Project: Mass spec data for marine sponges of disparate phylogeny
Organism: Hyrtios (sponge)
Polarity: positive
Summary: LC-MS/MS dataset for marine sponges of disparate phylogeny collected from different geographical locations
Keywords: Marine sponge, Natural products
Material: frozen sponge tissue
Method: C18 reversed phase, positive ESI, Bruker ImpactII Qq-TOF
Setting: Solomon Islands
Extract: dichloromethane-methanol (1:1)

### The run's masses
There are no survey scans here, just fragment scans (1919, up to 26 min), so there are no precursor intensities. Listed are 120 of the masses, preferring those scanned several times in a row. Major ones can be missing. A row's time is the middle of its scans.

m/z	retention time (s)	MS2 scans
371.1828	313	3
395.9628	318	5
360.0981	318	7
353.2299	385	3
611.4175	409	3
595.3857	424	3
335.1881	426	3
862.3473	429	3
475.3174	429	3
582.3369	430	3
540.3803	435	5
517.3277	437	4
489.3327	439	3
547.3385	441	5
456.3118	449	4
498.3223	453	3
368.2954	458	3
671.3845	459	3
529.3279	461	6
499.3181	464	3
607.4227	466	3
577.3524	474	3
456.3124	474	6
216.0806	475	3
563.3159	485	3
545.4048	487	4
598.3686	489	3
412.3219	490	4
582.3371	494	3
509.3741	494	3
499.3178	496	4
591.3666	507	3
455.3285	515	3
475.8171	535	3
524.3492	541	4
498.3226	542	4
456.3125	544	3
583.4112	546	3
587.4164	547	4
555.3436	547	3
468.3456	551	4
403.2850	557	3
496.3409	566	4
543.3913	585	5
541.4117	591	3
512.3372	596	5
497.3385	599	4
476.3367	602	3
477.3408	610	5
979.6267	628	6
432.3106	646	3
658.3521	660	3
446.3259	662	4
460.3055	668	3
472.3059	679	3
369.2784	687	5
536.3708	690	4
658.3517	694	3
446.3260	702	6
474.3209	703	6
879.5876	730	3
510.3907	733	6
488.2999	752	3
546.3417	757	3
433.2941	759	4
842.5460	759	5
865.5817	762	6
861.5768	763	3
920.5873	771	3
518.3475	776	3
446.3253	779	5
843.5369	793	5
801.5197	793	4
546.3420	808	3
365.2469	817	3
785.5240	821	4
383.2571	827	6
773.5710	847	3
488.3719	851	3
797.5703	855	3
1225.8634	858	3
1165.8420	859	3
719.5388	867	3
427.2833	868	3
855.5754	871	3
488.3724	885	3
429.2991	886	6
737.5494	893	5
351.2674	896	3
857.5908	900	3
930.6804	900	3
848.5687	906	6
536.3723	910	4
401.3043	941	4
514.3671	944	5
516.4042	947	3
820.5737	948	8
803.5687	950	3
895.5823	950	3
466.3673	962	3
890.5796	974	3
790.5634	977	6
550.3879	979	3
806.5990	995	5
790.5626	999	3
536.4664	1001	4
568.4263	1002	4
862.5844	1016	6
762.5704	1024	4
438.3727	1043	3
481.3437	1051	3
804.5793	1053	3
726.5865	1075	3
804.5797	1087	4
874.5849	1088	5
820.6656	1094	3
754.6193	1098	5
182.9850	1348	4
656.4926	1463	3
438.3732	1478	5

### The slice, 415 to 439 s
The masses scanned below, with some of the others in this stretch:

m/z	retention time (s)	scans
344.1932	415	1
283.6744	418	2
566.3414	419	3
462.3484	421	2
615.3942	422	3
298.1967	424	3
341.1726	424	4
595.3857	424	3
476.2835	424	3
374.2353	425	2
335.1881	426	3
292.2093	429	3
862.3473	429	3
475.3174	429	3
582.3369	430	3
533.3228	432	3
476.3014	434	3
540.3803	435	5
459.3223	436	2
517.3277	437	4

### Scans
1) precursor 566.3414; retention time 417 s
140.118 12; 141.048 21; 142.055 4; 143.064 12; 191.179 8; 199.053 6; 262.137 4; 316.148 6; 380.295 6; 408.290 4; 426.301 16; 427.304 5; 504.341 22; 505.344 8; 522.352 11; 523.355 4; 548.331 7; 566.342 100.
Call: Mass differences fit H2O to 548.331, CO2 to 522.352.

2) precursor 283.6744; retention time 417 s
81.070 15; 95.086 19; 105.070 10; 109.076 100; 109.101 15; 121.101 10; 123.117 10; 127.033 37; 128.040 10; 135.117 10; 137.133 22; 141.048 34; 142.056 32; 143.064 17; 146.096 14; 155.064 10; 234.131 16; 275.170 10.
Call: By mass alone: 81.070 C6H9+.

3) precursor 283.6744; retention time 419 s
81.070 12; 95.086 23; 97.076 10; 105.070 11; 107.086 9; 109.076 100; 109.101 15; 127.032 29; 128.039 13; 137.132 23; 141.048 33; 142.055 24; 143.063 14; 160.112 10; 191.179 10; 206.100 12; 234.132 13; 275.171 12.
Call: By mass alone: 81.070 C6H9+.

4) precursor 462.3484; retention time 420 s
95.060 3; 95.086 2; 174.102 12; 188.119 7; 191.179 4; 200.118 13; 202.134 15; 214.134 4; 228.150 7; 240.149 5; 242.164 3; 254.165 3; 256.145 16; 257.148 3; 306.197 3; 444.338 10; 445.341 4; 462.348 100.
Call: Mass differences fit H2O to 444.338. Formula candidates: C30H44N3O+, score 0.75. The first would be C30H43N3O as [M+H]+. Assuming C30H44N3O+: peaks explained: 256.145 C15H18N3O+, 202.134 C12H16N3+, 200.118 C12H14N3+.

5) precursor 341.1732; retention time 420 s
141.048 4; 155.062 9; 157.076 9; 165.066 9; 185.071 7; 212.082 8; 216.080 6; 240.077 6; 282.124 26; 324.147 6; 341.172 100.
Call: Fragment formulas: 282.124 C16H16N3O2+, 157.076 C10H9N2+. Ion C17H21N6O2+, likely [M+H]+ of C17H20N6O2; structure open. (p = 0.95).
Structure candidates for C17H20N6O2 [M+H]+, most likely first: N=C(N)NCCCC1NC(=O)C(=Cc2c[nH]c3ccccc23)NC1=O (in silico), p=0.22; other, p=0.78

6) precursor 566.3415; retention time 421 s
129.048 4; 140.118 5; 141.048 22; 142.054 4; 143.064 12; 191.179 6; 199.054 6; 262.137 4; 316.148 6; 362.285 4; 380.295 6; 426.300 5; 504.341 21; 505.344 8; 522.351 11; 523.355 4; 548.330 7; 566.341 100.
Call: Mass differences fit H2O to 548.330, CO2 to 522.351.

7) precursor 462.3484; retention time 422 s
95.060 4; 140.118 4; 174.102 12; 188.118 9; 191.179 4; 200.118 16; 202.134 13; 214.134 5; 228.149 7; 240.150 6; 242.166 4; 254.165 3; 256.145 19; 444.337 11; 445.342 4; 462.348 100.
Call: Mass differences fit H2O to 444.337. Formula candidates: C30H44N3O+, score 0.75. The first would be C30H43N3O as [M+H]+. Assuming C30H44N3O+: fragments: 444.337 C30H42N3+, 256.145 C15H18N3O+, 202.134 C12H16N3+, 200.118 C12H14N3+, 188.118 C11H14N3+, 174.102 C10H12N3+.

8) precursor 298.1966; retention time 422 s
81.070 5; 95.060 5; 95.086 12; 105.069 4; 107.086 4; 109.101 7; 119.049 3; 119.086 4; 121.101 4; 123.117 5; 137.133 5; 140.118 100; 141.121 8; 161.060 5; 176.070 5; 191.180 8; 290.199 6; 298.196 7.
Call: By mass alone: 109.101 C8H13+, 95.086 C7H11+, 81.070 C6H9+.

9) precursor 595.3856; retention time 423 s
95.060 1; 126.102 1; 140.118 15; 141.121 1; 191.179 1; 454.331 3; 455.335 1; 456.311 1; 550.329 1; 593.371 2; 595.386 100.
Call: By mass alone: 126.102 C6H12N3+, 95.060 C5H7N2+.

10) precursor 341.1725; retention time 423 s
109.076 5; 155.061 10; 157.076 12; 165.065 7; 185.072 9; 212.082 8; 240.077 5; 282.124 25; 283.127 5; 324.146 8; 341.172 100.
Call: Peaks explained: 324.146 C17H18N5O2+, 282.124 C16H16N3O2+, 212.082 C12H10N3O+, 165.065 C8H9N2O2+, 157.076 C10H9N2+, 155.061 C10H7N2+. Ion C17H21N6O2+, likely [M+H]+ of C17H20N6O2; structure open. (p = 0.97).
Structure candidates for C17H20N6O2 [M+H]+, most likely first: N=C(N)NCCCC1NC(=O)C(=Cc2c[nH]c3ccccc23)NC1=O (in silico), p=0.22; other, p=0.78

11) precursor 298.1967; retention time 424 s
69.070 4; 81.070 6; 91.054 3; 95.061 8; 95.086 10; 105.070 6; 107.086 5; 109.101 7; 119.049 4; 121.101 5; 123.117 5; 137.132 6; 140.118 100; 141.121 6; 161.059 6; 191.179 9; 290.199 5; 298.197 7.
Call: By mass alone: 109.101 C8H13+, 105.070 C8H9+, 95.086 C7H11+, 95.061 C5H7N2+, 81.070 C6H9+.

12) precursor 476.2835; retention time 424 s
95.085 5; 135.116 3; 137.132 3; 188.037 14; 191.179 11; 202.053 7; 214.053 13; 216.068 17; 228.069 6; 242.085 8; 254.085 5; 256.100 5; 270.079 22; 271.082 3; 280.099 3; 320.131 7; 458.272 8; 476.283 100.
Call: Mass differences fit H2O to 458.272. Formula candidates: C27H42NO4S+, score 0.68. Assuming C27H42NO4S+: peaks explained: 270.079 C12H16NO4S+, 216.068 C9H14NO3S+, 214.053 C9H12NO3S+, 188.037 C7H10NO3S+.

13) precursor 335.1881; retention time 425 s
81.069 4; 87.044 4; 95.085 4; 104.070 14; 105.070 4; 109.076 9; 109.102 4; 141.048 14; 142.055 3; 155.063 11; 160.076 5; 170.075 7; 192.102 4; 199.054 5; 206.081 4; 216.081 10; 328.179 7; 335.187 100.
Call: By mass alone: 109.076 C6H9N2+, 105.070 C8H9+, 104.070 C4H10NO2+, 95.085 C7H11+, 81.069 C6H9+.

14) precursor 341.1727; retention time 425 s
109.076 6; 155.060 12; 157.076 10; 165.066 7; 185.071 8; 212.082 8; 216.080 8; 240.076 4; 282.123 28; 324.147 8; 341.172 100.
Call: Peaks explained: 282.123 C16H16N3O2+, 185.071 C11H9N2O+, 165.066 C8H9N2O2+, 157.076 C10H9N2+, 155.060 C10H7N2+, 109.076 C6H9N2+. Ion C17H21N6O2+, likely [M+H]+ of C17H20N6O2; structure open. (p = 0.95).
Structure candidates for C17H20N6O2 [M+H]+, most likely first: N=C(N)NCCCC1NC(=O)C(=Cc2c[nH]c3ccccc23)NC1=O (in silico), p=0.22; other, p=0.78

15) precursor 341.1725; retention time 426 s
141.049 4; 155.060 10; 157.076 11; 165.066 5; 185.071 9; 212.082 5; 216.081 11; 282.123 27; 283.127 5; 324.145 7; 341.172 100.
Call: Assigned ions: 282.123 C16H16N3O2+, 185.071 C11H9N2O+, 157.076 C10H9N2+, 155.060 C10H7N2+. Ion C17H21N6O2+, likely [M+H]+ of C17H20N6O2; structure open. (p = 0.94).
Structure candidates for C17H20N6O2 [M+H]+, most likely first: N=C(N)NCCCC1NC(=O)C(=Cc2c[nH]c3ccccc23)NC1=O (in silico), p=0.22; other, p=0.78

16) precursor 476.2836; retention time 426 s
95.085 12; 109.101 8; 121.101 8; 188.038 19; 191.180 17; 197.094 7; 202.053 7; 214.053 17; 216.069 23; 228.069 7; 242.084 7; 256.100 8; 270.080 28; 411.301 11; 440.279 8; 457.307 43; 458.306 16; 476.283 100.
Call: By mass alone: 121.101 C9H13+, 109.101 C8H13+, 95.085 C7H11+.

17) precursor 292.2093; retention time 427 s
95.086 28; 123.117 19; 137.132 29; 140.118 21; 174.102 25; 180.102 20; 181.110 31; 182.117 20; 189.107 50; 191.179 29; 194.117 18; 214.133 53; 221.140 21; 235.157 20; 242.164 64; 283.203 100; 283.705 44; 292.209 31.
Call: By mass alone: 140.118 C7H14N3+, 137.132 C10H17+, 123.117 C9H15+, 95.086 C7H11+.

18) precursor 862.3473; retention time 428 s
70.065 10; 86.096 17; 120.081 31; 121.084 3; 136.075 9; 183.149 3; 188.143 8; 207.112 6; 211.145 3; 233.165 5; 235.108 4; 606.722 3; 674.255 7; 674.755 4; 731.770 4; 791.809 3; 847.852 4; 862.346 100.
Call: By mass alone: 120.081 C8H10N+, 86.096 C5H12N+, 70.065 C4H8N+.

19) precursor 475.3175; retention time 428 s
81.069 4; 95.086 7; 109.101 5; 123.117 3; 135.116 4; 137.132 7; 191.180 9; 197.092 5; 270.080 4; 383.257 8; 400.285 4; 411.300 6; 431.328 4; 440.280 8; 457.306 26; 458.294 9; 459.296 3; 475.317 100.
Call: Mass differences fit H2O to 457.306, H2O + NH3 to 440.280, CH2O2 + H2O to 411.300, C2H5NO2 to 400.285. Fragments: 457.306 C27H41N2O4+, 440.280 C27H38NO4+, 383.257 C25H35O3+, 95.086 C7H11+. Ion formula probably C27H43N2O5+. (p = 0.75)

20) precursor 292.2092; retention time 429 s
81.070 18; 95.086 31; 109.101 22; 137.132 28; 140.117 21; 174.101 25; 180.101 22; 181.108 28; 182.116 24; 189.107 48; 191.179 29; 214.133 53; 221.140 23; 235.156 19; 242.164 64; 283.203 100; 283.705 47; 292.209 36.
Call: By mass alone: 140.117 C7H14N3+, 137.132 C10H17+, 109.101 C8H13+, 95.086 C7H11+, 81.070 C6H9+.

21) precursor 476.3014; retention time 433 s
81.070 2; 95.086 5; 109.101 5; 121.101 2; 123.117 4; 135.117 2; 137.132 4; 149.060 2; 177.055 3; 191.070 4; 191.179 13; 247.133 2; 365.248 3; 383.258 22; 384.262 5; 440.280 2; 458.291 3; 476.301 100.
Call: Fragment formulas: 383.258 C25H35O3+, 137.132 C10H17+, 109.101 C8H13+, 95.086 C7H11+. The ion is C27H42NO6+. (p = 0.96)

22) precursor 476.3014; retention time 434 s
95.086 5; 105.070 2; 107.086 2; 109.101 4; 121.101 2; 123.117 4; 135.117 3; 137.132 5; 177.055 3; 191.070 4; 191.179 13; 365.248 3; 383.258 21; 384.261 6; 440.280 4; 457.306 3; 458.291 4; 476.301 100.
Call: Fragment formulas: 440.280 C27H38NO4+, 383.258 C25H35O3+, 191.070 C11H11O3+, 137.132 C10H17+, 109.101 C8H13+, 95.086 C7H11+. The ion is C27H42NO6+. (p = 0.96)

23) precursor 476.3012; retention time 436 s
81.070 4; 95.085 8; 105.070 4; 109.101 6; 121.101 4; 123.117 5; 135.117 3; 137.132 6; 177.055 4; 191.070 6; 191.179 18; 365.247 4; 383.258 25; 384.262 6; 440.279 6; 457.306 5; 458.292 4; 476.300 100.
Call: Assigned ions: 440.279 C27H38NO4+, 383.258 C25H35O3+, 191.070 C11H11O3+, 137.132 C10H17+, 109.101 C8H13+, 95.085 C7H11+. The ion is C27H42NO6+. (p = 0.96)

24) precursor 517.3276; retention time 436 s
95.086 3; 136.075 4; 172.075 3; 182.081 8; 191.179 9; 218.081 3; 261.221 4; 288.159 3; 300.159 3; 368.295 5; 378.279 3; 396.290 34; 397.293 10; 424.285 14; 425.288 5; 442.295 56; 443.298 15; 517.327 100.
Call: Mass differences fit C2H5NO2 to 442.295. Ion formula probably C29H45N2O6+. This ion alone may not settle the call. (p = 0.89)

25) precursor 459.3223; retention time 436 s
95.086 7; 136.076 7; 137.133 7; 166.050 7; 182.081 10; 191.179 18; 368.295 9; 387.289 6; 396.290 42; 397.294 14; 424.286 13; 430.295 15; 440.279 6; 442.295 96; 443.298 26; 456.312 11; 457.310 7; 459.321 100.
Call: Mass differences fit NH3 to 442.295, H2O + NH3 to 424.286. Fragment formulas: 442.295 C27H40NO4+, 396.290 C26H38NO2+. Ion C27H43N2O4+, likely [M+NH4]+ of C27H39NO4; structure open. (p = 0.77)

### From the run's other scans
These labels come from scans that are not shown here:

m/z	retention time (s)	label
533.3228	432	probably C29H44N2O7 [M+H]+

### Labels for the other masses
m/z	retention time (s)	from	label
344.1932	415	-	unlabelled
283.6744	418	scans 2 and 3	unlabelled
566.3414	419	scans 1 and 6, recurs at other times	unlabelled (perhaps background, or a peak's tail)
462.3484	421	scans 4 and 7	unlabelled
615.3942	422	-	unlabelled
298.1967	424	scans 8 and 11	unlabelled
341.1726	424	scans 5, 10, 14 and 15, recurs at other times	probably C17H20N6O2 [M+H]+ (perhaps background, or a peak's tail)
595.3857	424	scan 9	unlabelled
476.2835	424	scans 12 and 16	unlabelled
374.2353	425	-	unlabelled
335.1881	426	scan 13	unlabelled
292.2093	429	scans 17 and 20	unlabelled
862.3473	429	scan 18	unlabelled
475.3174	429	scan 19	tentatively C27H43N2O5+
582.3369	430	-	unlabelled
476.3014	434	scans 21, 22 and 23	C27H42NO6+
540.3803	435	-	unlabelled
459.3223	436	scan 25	probably C27H39NO4 [M+NH4]+
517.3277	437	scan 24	tentatively C29H45N2O6+